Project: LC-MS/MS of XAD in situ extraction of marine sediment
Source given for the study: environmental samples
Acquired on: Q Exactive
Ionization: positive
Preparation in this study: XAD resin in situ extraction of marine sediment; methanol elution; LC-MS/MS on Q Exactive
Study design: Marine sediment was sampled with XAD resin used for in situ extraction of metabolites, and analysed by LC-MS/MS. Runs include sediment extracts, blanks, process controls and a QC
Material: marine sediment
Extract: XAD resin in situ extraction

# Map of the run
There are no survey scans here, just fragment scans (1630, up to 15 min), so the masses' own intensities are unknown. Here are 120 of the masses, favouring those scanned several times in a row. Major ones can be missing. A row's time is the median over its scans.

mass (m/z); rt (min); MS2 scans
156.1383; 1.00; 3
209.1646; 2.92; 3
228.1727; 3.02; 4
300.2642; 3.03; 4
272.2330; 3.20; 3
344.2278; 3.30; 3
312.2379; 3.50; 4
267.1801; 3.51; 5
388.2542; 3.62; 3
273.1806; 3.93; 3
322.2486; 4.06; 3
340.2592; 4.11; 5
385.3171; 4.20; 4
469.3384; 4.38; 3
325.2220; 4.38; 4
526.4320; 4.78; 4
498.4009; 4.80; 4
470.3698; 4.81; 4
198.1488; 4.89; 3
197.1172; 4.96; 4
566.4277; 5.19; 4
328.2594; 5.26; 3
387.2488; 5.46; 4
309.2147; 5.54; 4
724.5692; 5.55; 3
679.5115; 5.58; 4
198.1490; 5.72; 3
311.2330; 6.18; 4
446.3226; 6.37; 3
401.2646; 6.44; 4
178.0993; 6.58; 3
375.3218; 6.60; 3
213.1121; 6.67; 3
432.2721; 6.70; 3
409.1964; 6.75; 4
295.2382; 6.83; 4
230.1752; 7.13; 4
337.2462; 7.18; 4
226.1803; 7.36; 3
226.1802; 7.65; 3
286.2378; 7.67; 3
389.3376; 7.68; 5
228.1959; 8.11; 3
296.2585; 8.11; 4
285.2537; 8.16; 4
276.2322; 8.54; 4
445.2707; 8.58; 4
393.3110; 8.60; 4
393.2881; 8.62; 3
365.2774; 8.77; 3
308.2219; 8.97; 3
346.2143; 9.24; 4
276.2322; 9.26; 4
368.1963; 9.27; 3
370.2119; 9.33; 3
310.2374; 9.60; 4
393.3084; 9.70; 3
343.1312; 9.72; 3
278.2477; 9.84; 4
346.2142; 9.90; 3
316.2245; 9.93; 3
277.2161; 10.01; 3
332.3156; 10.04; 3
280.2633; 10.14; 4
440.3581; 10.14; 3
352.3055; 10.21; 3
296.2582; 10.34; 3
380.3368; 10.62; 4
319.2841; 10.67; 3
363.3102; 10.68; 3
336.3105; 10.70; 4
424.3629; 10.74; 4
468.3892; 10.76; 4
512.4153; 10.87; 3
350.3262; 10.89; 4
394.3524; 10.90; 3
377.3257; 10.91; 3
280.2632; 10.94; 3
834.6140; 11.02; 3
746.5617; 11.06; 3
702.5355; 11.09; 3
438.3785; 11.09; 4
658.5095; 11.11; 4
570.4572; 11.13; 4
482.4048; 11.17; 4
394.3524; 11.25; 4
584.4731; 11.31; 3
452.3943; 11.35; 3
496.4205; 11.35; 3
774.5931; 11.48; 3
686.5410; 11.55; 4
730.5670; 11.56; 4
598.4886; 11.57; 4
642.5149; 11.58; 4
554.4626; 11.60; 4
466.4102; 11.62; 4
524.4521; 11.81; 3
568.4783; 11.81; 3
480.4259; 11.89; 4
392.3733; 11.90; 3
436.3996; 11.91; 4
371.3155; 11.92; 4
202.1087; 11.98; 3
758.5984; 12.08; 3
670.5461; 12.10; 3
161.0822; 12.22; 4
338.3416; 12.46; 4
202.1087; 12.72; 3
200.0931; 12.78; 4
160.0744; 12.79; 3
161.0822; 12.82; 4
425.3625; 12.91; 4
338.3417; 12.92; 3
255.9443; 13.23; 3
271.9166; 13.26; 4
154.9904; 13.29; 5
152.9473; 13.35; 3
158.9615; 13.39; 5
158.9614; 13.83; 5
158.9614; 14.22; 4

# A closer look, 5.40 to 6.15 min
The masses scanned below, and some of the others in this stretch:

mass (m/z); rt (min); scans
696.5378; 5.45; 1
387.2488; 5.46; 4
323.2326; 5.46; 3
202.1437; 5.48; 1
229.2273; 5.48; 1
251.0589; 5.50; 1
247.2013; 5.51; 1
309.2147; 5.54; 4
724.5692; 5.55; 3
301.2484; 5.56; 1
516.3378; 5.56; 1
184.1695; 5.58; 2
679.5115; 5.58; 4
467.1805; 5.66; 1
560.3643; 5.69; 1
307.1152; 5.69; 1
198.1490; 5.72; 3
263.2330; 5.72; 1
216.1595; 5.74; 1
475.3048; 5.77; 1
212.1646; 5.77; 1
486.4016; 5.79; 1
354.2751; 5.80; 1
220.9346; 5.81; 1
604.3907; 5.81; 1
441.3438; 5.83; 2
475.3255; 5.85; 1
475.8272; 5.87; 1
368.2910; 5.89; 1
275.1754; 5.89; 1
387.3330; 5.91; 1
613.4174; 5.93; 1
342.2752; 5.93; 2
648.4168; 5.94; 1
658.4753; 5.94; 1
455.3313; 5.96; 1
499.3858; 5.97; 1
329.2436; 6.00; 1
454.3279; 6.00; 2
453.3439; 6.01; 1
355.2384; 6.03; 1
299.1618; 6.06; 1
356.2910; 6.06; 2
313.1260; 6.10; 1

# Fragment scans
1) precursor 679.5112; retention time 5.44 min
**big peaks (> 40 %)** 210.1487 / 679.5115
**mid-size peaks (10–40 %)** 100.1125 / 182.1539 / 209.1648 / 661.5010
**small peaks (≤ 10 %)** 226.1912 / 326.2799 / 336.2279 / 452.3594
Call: [M+H]+ of C36H66N6O6; a weak lead is O=C1CCCCC(=O)NCCCCCCNC(=O)CCCCC(=O)NCCCCCCNC(=O)CCCCC(=O)NCCCCCCN1 or something close to it. Likely class: Lactams.
Peaks:
  100.1125 = C6H14N+
  182.1539 = C11H20NO+
  209.1648 = C12H21N2O+
  210.1487 = C12H20NO2+
  226.1912 = C12H24N3O+
  452.3594 = C24H46N5O3+
  661.5010 = C36H65N6O5+ (H2O lost)
  679.5115 = C36H67N6O6+ (precursor)
Possible structures for C36H66N6O6 [M+H]+ (probability):
  O=C1CCCCC(=O)NCCCCCCNC(=O)CCCCC(=O)NCCCCCCNC(=O)CCCCC(=O)NCCCCCCN1 0.35
  not listed 0.65

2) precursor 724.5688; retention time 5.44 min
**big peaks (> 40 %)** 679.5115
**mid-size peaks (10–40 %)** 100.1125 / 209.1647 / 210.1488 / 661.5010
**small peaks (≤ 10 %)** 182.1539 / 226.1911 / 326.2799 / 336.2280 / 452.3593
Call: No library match. No formula scored well. Neutral losses: C2H7N to 679.5115. By mass alone: 100.1125 C6H14N+.

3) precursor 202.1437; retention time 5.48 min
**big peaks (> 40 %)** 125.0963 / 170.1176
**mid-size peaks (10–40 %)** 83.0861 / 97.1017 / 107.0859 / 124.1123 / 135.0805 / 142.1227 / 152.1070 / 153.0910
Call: Ion formula C10H20NO3+; adduct and structure open.
Peaks:
  83.0861 = C6H11+ (C4H9NO3 lost)
  97.1017 = C7H13+ (C3H7NO3 lost)
  107.0859 = C8H11+
  124.1123 = C8H14N+ (C2H6O3 lost)
  125.0963 = C8H13O+ (C2H7NO2 lost)
  135.0805 = C9H11O+
  142.1227 = C8H16NO+ (C2H4O2 lost)
  152.1070 = C9H14NO+
  153.0910 = C9H13O2+
  170.1176 = C9H16NO2+ (CH4O lost)

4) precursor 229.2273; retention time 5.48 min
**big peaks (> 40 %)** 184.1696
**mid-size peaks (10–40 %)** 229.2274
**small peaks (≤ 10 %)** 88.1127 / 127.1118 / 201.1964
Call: Likely N-[3-(dimethylamino)propyl]octanamide, CCCCCCCC(=O)NCCCN(C)C (C13H28N2O, [M+H]+). Likely class: Fatty Acyls.
Peaks:
  127.1118 = C8H15O+ (piece *C(=O)CCCCCCC)
  184.1696 = C11H22NO+ (C2H7N lost)
  229.2274 = C13H29N2O+ (precursor)
Possible structures for C13H28N2O [M+H]+ (probability):
  N-[3-(dimethylamino)propyl]octanamide, CCCCCCCC(=O)NCCCN(C)C 0.77
  not listed 0.23

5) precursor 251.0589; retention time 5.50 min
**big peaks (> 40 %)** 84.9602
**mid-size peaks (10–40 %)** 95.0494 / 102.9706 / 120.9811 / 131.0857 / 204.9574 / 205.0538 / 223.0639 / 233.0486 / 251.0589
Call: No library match. No formula scored well. Neutral losses: H2O to 233.0486, CO to 223.0639, CH2O2 to 205.0538. By mass alone: 131.0857 C10H11+, 95.0494 C6H7O+.

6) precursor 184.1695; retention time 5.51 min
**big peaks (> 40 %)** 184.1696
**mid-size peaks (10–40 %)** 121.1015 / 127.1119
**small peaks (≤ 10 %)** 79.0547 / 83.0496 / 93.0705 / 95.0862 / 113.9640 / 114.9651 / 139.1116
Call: Ion formula C11H22NO+; adduct and structure open. May be an in-source fragment.
Peaks:
  79.0547 = C6H7+
  83.0496 = C5H7O+ (C6H15N lost)
  93.0705 = C7H9+
  95.0862 = C7H11+ (C4H11NO lost)
  121.1015 = C9H13+
  127.1119 = C8H15O+ (C3H7N lost)
  139.1116 = C9H15O+ (C2H7N lost)
  184.1696 = C11H22NO+ (precursor)

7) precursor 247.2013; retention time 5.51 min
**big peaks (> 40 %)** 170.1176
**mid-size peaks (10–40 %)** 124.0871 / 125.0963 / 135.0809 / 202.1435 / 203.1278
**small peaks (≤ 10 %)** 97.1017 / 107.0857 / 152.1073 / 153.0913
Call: Best ion formula, uncertain: C12H27N2O3+.
Peaks:
  97.1017 = C7H13+ (C5H14N2O3 lost)
  107.0857 = C8H11+
  125.0963 = C8H13O+
  135.0809 = C9H11O+
  170.1176 = C9H16NO2+
  202.1435 = C10H20NO3+ (C2H7N lost)

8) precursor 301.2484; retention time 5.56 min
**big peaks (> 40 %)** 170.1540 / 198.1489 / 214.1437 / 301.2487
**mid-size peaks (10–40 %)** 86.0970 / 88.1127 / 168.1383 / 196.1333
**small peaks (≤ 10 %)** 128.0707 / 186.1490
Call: Likely formula C16H32N2O3 ([M+H]+, ion C16H33N2O3+). Likely class: Fatty Acyls.
Peaks:
  86.0970 = C5H12N+
  88.1127 = C5H14N+
  128.0707 = C6H10NO2+ (C10H23NO lost)
  168.1383 = C10H18NO+ (C6H15NO2 lost)
  170.1540 = C10H20NO+ (C6H13NO2 lost)
  186.1490 = C10H20NO2+ (C6H13NO lost)
  198.1489 = C11H20NO2+ (C5H13NO lost)
  214.1437 = C11H20NO3+ (C5H13N lost)
  301.2487 = C16H33N2O3+ (precursor)
Possible structures for C16H32N2O3 [M+H]+ (probability):
  CCCCCNC(=O)CCCCC(=O)NCCCCCO (in silico) 0.18
  not listed 0.82

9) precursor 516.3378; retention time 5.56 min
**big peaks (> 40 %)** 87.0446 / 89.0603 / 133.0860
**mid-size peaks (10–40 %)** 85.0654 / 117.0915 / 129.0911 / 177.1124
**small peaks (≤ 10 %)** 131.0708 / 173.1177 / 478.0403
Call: Best ion formula, uncertain: C23H50NO11+.
Peaks:
  85.0654 = C5H9O+
  87.0446 = C4H7O2+
  89.0603 = C4H9O2+
  117.0915 = C6H13O2+
  129.0911 = C7H13O2+
  131.0708 = C6H11O3+
  133.0860 = C6H13O3+
  173.1177 = C9H17O3+
  177.1124 = C8H17O4+
Possible structures for C23H46O11 [M+NH4]+ (probability):
  C=CCOCCOCCOCCOCCOCCOCCOCCOCCOCCOCCO 0.15
  C=C(C)OCCOCCOCCOCCOCCOCCOCCOCCOCCOCCO (in silico) 0.07
  not listed 0.78

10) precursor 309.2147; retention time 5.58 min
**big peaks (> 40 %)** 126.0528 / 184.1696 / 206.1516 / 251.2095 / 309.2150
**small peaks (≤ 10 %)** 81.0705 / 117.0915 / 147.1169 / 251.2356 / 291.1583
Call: Tentatively carboxymethyl-dimethyl-[3-(octanoylamino)propyl]azanium, CCCCCCCC(=O)NCCC[N+](C)(C)CC(=O)[O-] (C15H30N2O3, [M+Na]+).
Peaks:
  81.0705 = C6H9+
  117.0915 = C6H13O2+ (C9H17N2NaO lost)
  126.0528 = C4H9NNaO2+ (C11H21NO lost)
  147.1169 = C11H15+
  184.1696 = C11H22NO+ (C4H8NNaO2 lost)
  206.1516 = C11H21NNaO+ (C4H9NO2 lost)
  251.2095 = C13H28N2NaO+ (C2H2O2 lost)
  309.2150 = C15H30N2NaO3+ (precursor)
Possible structures for C15H30N2O3 [M+Na]+ (probability):
  carboxymethyl-dimethyl-[3-(octanoylamino)propyl]azanium, CCCCCCCC(=O)NCCC[N+](C)(C)CC(=O)[O-] 0.69
  not listed 0.31

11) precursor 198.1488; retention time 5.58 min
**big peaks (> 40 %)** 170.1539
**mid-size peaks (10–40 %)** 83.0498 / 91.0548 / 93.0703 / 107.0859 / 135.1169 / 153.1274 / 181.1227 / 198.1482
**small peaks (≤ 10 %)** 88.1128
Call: Ion formula C11H20NO2+; adduct and structure open.
Peaks:
  83.0498 = C5H7O+ (C6H13NO lost)
  88.1128 = C5H14N+ (C6H6O2 lost)
  91.0548 = C7H7+
  93.0703 = C7H9+ (C4H11NO2 lost)
  107.0859 = C8H11+ (C3H9NO2 lost)
  135.1169 = C10H15+ (CH5NO2 lost)
  153.1274 = C10H17O+ (CH3NO lost)
  170.1539 = C10H20NO+ (CO lost)
  181.1227 = C11H17O2+ (NH3 lost)
  198.1482 = C11H20NO2+ (precursor)

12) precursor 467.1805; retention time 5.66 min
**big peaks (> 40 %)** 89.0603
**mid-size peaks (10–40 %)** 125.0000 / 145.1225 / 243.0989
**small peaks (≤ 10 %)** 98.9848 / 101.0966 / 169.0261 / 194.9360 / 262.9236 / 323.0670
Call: Likely formula C16H36O11P2 ([M+H]+, ion C16H37O11P2+). Likely class: Organic phosphoric acids and derivatives.
Peaks:
  89.0603 = C4H9O2+
  98.9848 = H4O4P+
  101.0966 = C6H13O+
  125.0000 = C2H6O4P+
  145.1225 = C8H17O2+
  169.0261 = C4H10O5P+
  243.0989 = C8H20O6P+
  323.0670 = C8H21O9P2+ (C8H16O2 lost)
Possible structures for C16H36O11P2 [M+H]+ (probability):
  CCCCOCCOCCOP(=O)(O)OP(=O)(O)OCCOCCOCCCC (in silico) 0.22
  not listed 0.78

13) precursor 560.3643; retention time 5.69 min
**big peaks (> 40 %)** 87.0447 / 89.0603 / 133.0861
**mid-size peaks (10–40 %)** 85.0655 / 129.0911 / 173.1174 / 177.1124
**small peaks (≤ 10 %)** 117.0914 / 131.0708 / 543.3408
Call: Tentatively C=CCOCCOCCOCCOCCOCCOCCOCCOCCOCCOCCOCCO (C25H50O12, [M+NH4]+).
Peaks:
  85.0655 = C5H9O+
  87.0447 = C4H7O2+
  89.0603 = C4H9O2+
  117.0914 = C6H13O2+
  129.0911 = C7H13O2+
  131.0708 = C6H11O3+
  133.0861 = C6H13O3+
  173.1174 = C9H17O3+
  177.1124 = C8H17O4+
Possible structures for C25H50O12 [M+NH4]+ (probability):
  C=CCOCCOCCOCCOCCOCCOCCOCCOCCOCCOCCOCCO 0.62
  not listed 0.38

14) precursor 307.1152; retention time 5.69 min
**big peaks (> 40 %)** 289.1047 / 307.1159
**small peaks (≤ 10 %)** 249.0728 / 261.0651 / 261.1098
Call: Ion formula C14H20NaO6+; adduct and structure open.
Peaks:
  289.1047 = C14H18NaO5+ (H2O lost)
  307.1159 = C14H20NaO6+ (precursor)

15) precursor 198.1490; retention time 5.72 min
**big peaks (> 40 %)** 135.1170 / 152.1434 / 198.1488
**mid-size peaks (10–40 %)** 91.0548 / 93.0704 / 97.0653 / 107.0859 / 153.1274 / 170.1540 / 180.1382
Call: Ion formula C11H20NO2+; adduct and structure open.
Peaks:
  91.0548 = C7H7+
  93.0704 = C7H9+ (C4H11NO2 lost)
  97.0653 = C6H9O+ (C5H11NO lost)
  107.0859 = C8H11+ (C3H9NO2 lost)
  135.1170 = C10H15+ (CH5NO2 lost)
  152.1434 = C10H18N+ (CH2O2 lost)
  153.1274 = C10H17O+ (CH3NO lost)
  170.1540 = C10H20NO+ (CO lost)
  180.1382 = C11H18NO+ (H2O lost)
  198.1488 = C11H20NO2+ (precursor)

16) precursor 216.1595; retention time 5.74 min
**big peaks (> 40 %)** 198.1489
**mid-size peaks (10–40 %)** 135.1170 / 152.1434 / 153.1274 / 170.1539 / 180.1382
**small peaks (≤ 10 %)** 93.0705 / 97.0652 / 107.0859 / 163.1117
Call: Likely formula C11H21NO3 ([M+H]+, ion C11H22NO3+).
Peaks:
  93.0705 = C7H9+
  97.0652 = C6H9O+ (C5H13NO2 lost)
  107.0859 = C8H11+
  135.1170 = C10H15+
  152.1434 = C10H18N+ (CH2O2 + H2O lost)
  153.1274 = C10H17O+ (CH5NO2 lost)
  163.1117 = C11H15O+ (2 H2O + NH3 lost)
  170.1539 = C10H20NO+ (CH2O2 lost)
  180.1382 = C11H18NO+ (2 H2O lost)
  198.1489 = C11H20NO2+ (H2O lost)
Possible structures for C11H21NO3 [M+H]+ (probability):
  11-amino-11-oxoundecanoic acid, NC(=O)CCCCCCCCCC(=O)O (in silico) 0.19
  11-amino-2-oxoundecanoic acid, NCCCCCCCCCC(=O)C(=O)O 0.03
  not listed 0.78

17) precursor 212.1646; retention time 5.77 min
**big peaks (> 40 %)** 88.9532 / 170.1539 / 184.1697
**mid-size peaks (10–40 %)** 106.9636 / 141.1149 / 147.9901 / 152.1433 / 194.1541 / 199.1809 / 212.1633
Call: Ion formula C12H22NO2+; adduct and structure open.
Peaks:
  152.1433 = C10H18N+ (C2H4O2 lost)
  170.1539 = C10H20NO+ (C2H2O lost)
  184.1697 = C11H22NO+ (CO lost)
  194.1541 = C12H20NO+ (H2O lost)
  212.1633 = C12H22NO2+ (precursor)

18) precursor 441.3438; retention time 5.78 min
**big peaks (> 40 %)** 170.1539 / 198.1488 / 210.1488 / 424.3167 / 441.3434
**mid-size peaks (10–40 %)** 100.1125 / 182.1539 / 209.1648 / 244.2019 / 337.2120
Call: Ion formula C23H45N4O4+; adduct and structure open.
Peaks:
  100.1125 = C6H14N+
  170.1539 = C10H20NO+
  182.1539 = C11H20NO+
  198.1488 = C11H20NO2+
  209.1648 = C12H21N2O+
  210.1488 = C12H20NO2+
  244.2019 = C12H26N3O2+ (C11H19NO2 lost)
  424.3167 = C23H42N3O4+ (NH3 lost)
  441.3434 = C23H45N4O4+ (precursor)

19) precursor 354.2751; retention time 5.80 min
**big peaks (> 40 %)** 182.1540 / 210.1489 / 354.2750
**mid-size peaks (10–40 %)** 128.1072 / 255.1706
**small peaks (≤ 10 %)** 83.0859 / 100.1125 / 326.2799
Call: Likely formula C19H35N3O3 ([M+H]+, ion C19H36N3O3+).
Peaks:
  83.0859 = C6H11+
  100.1125 = C6H14N+
  128.1072 = C7H14NO+
  182.1540 = C11H20NO+ (C8H16N2O2 lost)
  210.1489 = C12H20NO2+ (C7H16N2O lost)
  255.1706 = C13H23N2O3+ (C6H13N lost)
  326.2799 = C18H36N3O2+ (CO lost)
  354.2750 = C19H36N3O3+ (precursor)

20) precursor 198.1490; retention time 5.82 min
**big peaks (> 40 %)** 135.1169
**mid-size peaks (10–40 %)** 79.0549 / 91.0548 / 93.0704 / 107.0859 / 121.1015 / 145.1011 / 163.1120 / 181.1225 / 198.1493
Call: Comes out with scan 16, and the two masses fit one molecule, C11H21NO3, as [M+H]+ there and [M+H-H2O]+ here. That would make the ion C11H20NO2+.
Peaks:
  79.0549 = C6H7+ (C5H13NO2 lost)
  91.0548 = C7H7+
  93.0704 = C7H9+ (C4H11NO2 lost)
  107.0859 = C8H11+ (C3H9NO2 lost)
  121.1015 = C9H13+ (C2H7NO2 lost)
  135.1169 = C10H15+ (CH5NO2 lost)
  145.1011 = C11H13+ (2 H2O + NH3 lost)
  163.1120 = C11H15O+ (H2O + NH3 lost)
  181.1225 = C11H17O2+ (NH3 lost)
  198.1493 = C11H20NO2+ (precursor)

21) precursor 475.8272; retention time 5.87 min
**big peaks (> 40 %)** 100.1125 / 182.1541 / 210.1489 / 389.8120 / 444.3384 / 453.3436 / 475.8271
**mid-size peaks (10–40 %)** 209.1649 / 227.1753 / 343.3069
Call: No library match. No formula scored well. By mass alone: 100.1125 C6H14N+.

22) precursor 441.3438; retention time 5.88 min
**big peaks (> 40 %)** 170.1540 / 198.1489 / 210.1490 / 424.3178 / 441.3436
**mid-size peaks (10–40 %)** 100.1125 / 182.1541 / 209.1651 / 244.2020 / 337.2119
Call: Likely formula C23H44N4O4 ([M+H]+, ion C23H45N4O4+).
Peaks:
  100.1125 = C6H14N+
  170.1540 = C10H20NO+
  182.1541 = C11H20NO+
  198.1489 = C11H20NO2+
  209.1651 = C12H21N2O+
  210.1490 = C12H20NO2+
  244.2020 = C12H26N3O2+ (C11H19NO2 lost)
  424.3178 = C23H42N3O4+ (NH3 lost)
  441.3436 = C23H45N4O4+ (precursor)

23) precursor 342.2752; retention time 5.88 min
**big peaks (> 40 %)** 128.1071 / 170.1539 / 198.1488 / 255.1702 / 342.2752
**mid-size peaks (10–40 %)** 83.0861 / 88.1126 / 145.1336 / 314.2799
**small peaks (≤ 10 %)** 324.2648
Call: Ion formula C18H36N3O3+; adduct and structure open.
Peaks:
  83.0861 = C6H11+
  88.1126 = C5H14N+
  128.1071 = C7H14NO+
  145.1336 = C7H17N2O+ (C11H19NO2 lost)
  170.1539 = C10H20NO+ (C8H16N2O2 lost)
  198.1488 = C11H20NO2+ (C7H16N2O lost)
  255.1702 = C13H23N2O3+ (C5H13N lost)
  314.2799 = C17H36N3O2+ (CO lost)
  324.2648 = C18H34N3O2+ (H2O lost)
  342.2752 = C18H36N3O3+ (precursor)

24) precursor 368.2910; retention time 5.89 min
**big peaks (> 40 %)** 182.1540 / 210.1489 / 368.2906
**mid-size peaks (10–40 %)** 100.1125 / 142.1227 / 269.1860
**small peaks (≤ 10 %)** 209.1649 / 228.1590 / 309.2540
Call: Likely formula C20H37N3O3 ([M+H]+, ion C20H38N3O3+).
Peaks:
  100.1125 = C6H14N+
  142.1227 = C8H16NO+
  182.1540 = C11H20NO+ (C9H18N2O2 lost)
  209.1649 = C12H21N2O+ (C8H17NO2 lost)
  210.1489 = C12H20NO2+ (C8H18N2O lost)
  228.1590 = C12H22NO3+ (C8H16N2 lost)
  269.1860 = C14H25N2O3+ (C6H13N lost)
  368.2906 = C20H38N3O3+ (precursor)
Possible structures for C20H37N3O3 [M+H]+ (probability):
  CCNC(=O)C(CC(C)C)NC(=O)CCCCCCC1CNCC(=O)C1 0.12
  not listed 0.88

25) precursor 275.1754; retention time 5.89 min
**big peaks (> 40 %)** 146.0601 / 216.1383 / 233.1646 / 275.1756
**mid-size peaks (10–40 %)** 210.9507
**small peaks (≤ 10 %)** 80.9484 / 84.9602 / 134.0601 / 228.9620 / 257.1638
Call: Likely formula C16H22N2O2 ([M+H]+, ion C16H23N2O2+).
Peaks:
  134.0601 = C8H8NO+ (C8H15NO lost)
  146.0601 = C9H8NO+ (C7H15NO lost)
  216.1383 = C14H18NO+ (C2H5NO lost)
  233.1646 = C14H21N2O+ (C2H2O lost)
  275.1756 = C16H23N2O2+ (precursor)
Possible structures for C16H22N2O2 [M+H]+ (probability):
  CC(=O)NCCCCCCc1c[nH]c2ccc(O)cc12 (in silico) 0.10
  not listed 0.90

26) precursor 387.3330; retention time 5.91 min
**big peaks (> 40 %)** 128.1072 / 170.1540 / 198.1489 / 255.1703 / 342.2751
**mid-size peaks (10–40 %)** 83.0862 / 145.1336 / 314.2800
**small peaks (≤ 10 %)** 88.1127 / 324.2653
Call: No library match. Candidate ion formulas, none certain: C20H43N4O3+, score 0.43. Neutral losses: C2H7N to 342.2751. By mass alone: 170.1540 C10H20NO+, 145.1336 C7H17N2O+, 128.1072 C7H14NO+, 88.1127 C5H14N+, 83.0862 C6H11+.

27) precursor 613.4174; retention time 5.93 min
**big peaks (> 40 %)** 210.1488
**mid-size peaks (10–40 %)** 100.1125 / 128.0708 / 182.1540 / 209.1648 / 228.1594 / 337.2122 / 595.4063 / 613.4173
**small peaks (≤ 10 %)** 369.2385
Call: Likely formula C31H56N4O8 ([M+H]+, ion C31H57N4O8+). Likely class: Fatty Acyls.
Peaks:
  100.1125 = C6H14N+
  128.0708 = C6H10NO2+
  182.1540 = C11H20NO+
  209.1648 = C12H21N2O+
  210.1488 = C12H20NO2+
  228.1594 = C12H22NO3+
  337.2122 = C18H29N2O4+
  369.2385 = C19H33N2O5+
  595.4063 = C31H55N4O7+ (H2O lost)
  613.4173 = C31H57N4O8+ (precursor)

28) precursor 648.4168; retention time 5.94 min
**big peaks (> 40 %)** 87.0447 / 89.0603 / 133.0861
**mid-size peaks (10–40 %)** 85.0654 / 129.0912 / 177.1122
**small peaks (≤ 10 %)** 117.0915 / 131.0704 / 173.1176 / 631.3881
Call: Tentatively C=CCOCCOCCOCCOCCOCCOCCOCCOCCOCCOCCOCCOCCOCCO (C29H58O14, [M+NH4]+). Likely class: Organooxygen compounds.
Peaks:
  85.0654 = C5H9O+
  87.0447 = C4H7O2+
  89.0603 = C4H9O2+
  117.0915 = C6H13O2+
  129.0912 = C7H13O2+
  131.0704 = C6H11O3+
  133.0861 = C6H13O3+
  173.1176 = C9H17O3+
  177.1122 = C8H17O4+
Possible structures for C29H58O14 [M+NH4]+ (probability):
  C=CCOCCOCCOCCOCCOCCOCCOCCOCCOCCOCCOCCOCCOCCO 0.50
  C=C(C)OCCOCCOCCOCCOCCOCCOCCOCCOCCOCCOCCOCCOCCO (in silico) 0.03
  not listed 0.47

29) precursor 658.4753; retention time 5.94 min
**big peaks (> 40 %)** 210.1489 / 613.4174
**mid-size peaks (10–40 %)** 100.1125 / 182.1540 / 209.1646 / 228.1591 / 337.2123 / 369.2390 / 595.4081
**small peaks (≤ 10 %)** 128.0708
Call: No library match. No formula scored well. By mass alone: 128.0708 C6H10NO2+, 100.1125 C6H14N+.

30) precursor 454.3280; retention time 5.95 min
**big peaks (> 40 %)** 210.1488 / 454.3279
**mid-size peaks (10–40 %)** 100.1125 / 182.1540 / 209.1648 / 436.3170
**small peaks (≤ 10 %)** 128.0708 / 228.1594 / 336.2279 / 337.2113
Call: Ion formula C24H44N3O5+; adduct and structure open.
Peaks:
  100.1125 = C6H14N+
  128.0708 = C6H10NO2+
  182.1540 = C11H20NO+
  209.1648 = C12H21N2O+
  210.1488 = C12H20NO2+
  228.1594 = C12H22NO3+
  336.2279 = C18H30N3O3+ (C6H14O2 lost)
  436.3170 = C24H42N3O4+ (H2O lost)
  454.3279 = C24H44N3O5+ (precursor)

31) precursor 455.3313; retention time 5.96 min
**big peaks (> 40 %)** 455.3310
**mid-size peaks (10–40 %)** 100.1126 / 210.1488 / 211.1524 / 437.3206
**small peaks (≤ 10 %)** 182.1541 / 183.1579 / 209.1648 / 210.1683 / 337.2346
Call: Ion formula C24H44N3O5+; adduct and structure open. The selected precursor is its M+1 isotope peak.

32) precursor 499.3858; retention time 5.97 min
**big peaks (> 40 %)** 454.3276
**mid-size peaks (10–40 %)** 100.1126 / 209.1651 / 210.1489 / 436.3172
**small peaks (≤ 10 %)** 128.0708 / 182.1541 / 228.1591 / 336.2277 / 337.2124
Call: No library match. Candidate ion formulas, none certain: C26H51N4O5+, score 0.43. By mass alone: 100.1126 C6H14N+.

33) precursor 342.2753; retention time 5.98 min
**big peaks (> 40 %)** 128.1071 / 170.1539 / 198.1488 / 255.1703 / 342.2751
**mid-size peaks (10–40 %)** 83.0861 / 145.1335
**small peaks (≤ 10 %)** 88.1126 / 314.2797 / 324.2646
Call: Likely formula C18H35N3O3 ([M+H]+, ion C18H36N3O3+).
Peaks:
  83.0861 = C6H11+
  88.1126 = C5H14N+
  128.1071 = C7H14NO+
  145.1335 = C7H17N2O+ (C11H19NO2 lost)
  170.1539 = C10H20NO+ (C8H16N2O2 lost)
  198.1488 = C11H20NO2+ (C7H16N2O lost)
  255.1703 = C13H23N2O3+ (C5H13N lost)
  324.2646 = C18H34N3O2+ (H2O lost)
  342.2751 = C18H36N3O3+ (precursor)

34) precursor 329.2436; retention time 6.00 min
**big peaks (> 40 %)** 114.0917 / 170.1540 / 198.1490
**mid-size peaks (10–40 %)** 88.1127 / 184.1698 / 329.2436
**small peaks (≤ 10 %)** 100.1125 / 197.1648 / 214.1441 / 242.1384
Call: Likely formula C17H32N2O4 ([M+H]+, ion C17H33N2O4+).
Peaks:
  88.1127 = C5H14N+
  100.1125 = C6H14N+
  114.0917 = C6H12NO+
  170.1540 = C10H20NO+ (C7H13NO3 lost)
  184.1698 = C11H22NO+ (C6H11NO3 lost)
  197.1648 = C11H21N2O+ (C6H12O3 lost)
  198.1490 = C11H20NO2+ (C6H13NO2 lost)
  214.1441 = C11H20NO3+ (C6H13NO lost)
  242.1384 = C12H20NO4+ (C5H13N lost)
  329.2436 = C17H33N2O4+ (precursor)
Possible structures for C17H32N2O4 [M+H]+ (probability):
  CCCCCNC(=O)CCCCC(=O)NCCCCCC(=O)O (in silico) 0.21
  not listed 0.79

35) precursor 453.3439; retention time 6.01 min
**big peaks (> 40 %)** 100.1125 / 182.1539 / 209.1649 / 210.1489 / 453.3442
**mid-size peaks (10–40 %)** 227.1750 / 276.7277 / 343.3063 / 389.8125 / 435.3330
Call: Ion formula C24H45N4O4+; adduct and structure open. Likely class: Lactams.
Peaks:
  100.1125 = C6H14N+
  182.1539 = C11H20NO+
  209.1649 = C12H21N2O+
  210.1489 = C12H20NO2+
  227.1750 = C12H23N2O2+
  435.3330 = C24H43N4O3+ (H2O lost)
  453.3442 = C24H45N4O4+ (precursor)

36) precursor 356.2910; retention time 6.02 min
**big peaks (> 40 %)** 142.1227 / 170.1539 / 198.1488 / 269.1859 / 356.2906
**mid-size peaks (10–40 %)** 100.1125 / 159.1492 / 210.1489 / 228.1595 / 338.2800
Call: Likely formula C19H37N3O3 ([M+H]+, ion C19H38N3O3+).
Peaks:
  100.1125 = C6H14N+
  142.1227 = C8H16NO+
  159.1492 = C8H19N2O+ (C11H19NO2 lost)
  170.1539 = C10H20NO+ (C9H18N2O2 lost)
  198.1488 = C11H20NO2+ (C8H18N2O lost)
  210.1489 = C12H20NO2+ (C7H18N2O lost)
  228.1595 = C12H22NO3+ (C7H16N2 lost)
  269.1859 = C14H25N2O3+ (C5H13N lost)
  338.2800 = C19H36N3O2+ (H2O lost)
  356.2906 = C19H38N3O3+ (precursor)

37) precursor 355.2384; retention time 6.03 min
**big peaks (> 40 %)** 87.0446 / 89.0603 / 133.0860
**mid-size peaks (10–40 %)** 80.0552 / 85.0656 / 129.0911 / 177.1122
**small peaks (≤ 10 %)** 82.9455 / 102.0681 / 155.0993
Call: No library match. No formula scored well. By mass alone: 133.0860 C6H13O3+, 129.0911 C7H13O2+, 89.0603 C4H9O2+, 87.0446 C4H7O2+.

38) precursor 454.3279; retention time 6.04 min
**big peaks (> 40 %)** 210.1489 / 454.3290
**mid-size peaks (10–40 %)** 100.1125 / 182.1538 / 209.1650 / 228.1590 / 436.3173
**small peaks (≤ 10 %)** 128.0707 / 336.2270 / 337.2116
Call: Likely formula C24H43N3O5 ([M+H]+, ion C24H44N3O5+).
Peaks:
  100.1125 = C6H14N+
  128.0707 = C6H10NO2+
  182.1538 = C11H20NO+
  209.1650 = C12H21N2O+
  210.1489 = C12H20NO2+
  436.3173 = C24H42N3O4+ (H2O lost)
  454.3290 = C24H44N3O5+ (precursor)

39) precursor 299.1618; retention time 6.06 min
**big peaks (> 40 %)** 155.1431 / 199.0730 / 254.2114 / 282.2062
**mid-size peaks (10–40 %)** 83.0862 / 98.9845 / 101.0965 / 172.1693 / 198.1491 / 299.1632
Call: Best ion formula, uncertain: C12H28O6P+.
Peaks:
  83.0862 = C6H11+
  98.9845 = H4O4P+
  101.0965 = C6H13O+ (C6H15O5P lost)
  155.1431 = C10H19O+
  199.0730 = C6H16O5P+ (C6H12O lost)
  299.1632 = C12H28O6P+ (precursor)

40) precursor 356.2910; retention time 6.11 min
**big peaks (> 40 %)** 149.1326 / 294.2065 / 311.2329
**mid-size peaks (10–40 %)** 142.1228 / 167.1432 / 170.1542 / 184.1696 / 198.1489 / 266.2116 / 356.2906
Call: Likely formula C19H37N3O3 ([M+H]+, ion C19H38N3O3+). A better scan would help confirm this.
Peaks:
  142.1228 = C8H16NO+
  149.1326 = C11H17+
  167.1432 = C11H19O+ (C8H19N3O2 lost)
  170.1542 = C10H20NO+ (C9H18N2O2 lost)
  184.1696 = C11H22NO+ (C8H16N2O2 lost)
  198.1489 = C11H20NO2+ (C8H18N2O lost)
  266.2116 = C16H28NO2+ (C3H10N2O lost)
  311.2329 = C17H31N2O3+ (C2H7N lost)
  356.2906 = C19H38N3O3+ (precursor)

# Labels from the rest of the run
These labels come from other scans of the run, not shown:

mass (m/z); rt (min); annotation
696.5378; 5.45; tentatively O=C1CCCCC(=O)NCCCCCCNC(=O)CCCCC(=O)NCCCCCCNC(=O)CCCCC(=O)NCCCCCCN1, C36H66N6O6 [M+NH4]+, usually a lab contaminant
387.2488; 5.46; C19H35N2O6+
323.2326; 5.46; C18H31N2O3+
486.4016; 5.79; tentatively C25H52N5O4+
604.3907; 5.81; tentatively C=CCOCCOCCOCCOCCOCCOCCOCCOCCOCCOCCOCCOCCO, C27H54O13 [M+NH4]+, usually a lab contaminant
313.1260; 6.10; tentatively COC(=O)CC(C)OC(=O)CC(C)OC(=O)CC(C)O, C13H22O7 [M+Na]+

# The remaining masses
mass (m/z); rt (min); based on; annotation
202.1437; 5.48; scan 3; C10H20NO3+
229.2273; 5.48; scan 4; likely N-[3-(dimethylamino)propyl]octanamide, C13H28N2O [M+H]+, usually a lab contaminant
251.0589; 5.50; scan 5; unknown
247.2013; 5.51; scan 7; tentatively C12H27N2O3+
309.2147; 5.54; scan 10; tentatively carboxymethyl-dimethyl-[3-(octanoylamino)propyl]azanium, C15H30N2O3 [M+Na]+, usually a lab contaminant
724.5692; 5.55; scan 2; unknown
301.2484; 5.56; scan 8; probably C16H32N2O3 [M+H]+
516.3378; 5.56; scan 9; tentatively C23H50NO11+
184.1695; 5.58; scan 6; C11H22NO+
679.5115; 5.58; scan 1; tentatively O=C1CCCCC(=O)NCCCCCCNC(=O)CCCCC(=O)NCCCCCCNC(=O)CCCCC(=O)NCCCCCCN1 or an isomer, C36H66N6O6 [M+H]+, usually a lab contaminant
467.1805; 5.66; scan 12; probably C16H36O11P2 [M+H]+
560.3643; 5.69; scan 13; tentatively C=CCOCCOCCOCCOCCOCCOCCOCCOCCOCCOCCOCCO, C25H50O12 [M+NH4]+, usually a lab contaminant
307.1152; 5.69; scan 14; C14H20NaO6+
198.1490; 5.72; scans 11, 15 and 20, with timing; probably [M+H-H2O]+ of the molecule that gives 216.1595 (C11H21NO3)
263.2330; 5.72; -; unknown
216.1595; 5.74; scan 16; probably C11H21NO3 [M+H]+
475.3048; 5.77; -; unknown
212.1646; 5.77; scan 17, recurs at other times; C12H22NO2+ (perhaps background, or a peak's tail)
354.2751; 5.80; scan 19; probably C19H35N3O3 [M+H]+
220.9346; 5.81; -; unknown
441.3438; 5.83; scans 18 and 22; probably C23H44N4O4 [M+H]+
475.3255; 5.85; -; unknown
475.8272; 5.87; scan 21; unknown
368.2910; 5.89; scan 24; probably C20H37N3O3 [M+H]+
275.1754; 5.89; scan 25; probably C16H22N2O2 [M+H]+
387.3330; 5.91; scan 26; unknown
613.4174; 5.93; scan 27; probably C31H56N4O8 [M+H]+
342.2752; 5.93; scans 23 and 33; probably C18H35N3O3 [M+H]+
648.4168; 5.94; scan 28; tentatively C=CCOCCOCCOCCOCCOCCOCCOCCOCCOCCOCCOCCOCCOCCO, C29H58O14 [M+NH4]+, usually a lab contaminant
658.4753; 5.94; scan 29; unknown
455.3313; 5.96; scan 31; perhaps an isotope peak of C24H44N3O5+
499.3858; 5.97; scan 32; unknown
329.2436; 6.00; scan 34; probably C17H32N2O4 [M+H]+
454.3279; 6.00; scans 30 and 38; probably C24H43N3O5 [M+H]+
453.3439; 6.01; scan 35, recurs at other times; C24H45N4O4+ (perhaps background, or a peak's tail)
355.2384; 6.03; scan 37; unknown
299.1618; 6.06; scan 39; tentatively C12H28O6P+
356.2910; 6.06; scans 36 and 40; probably C19H37N3O3 [M+H]+

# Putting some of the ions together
- At 5.74 min, 2 masses probably come from one molecule, C11H21NO3: 216.1595 [M+H]+ and 198.1490 [M+H-H2O]+.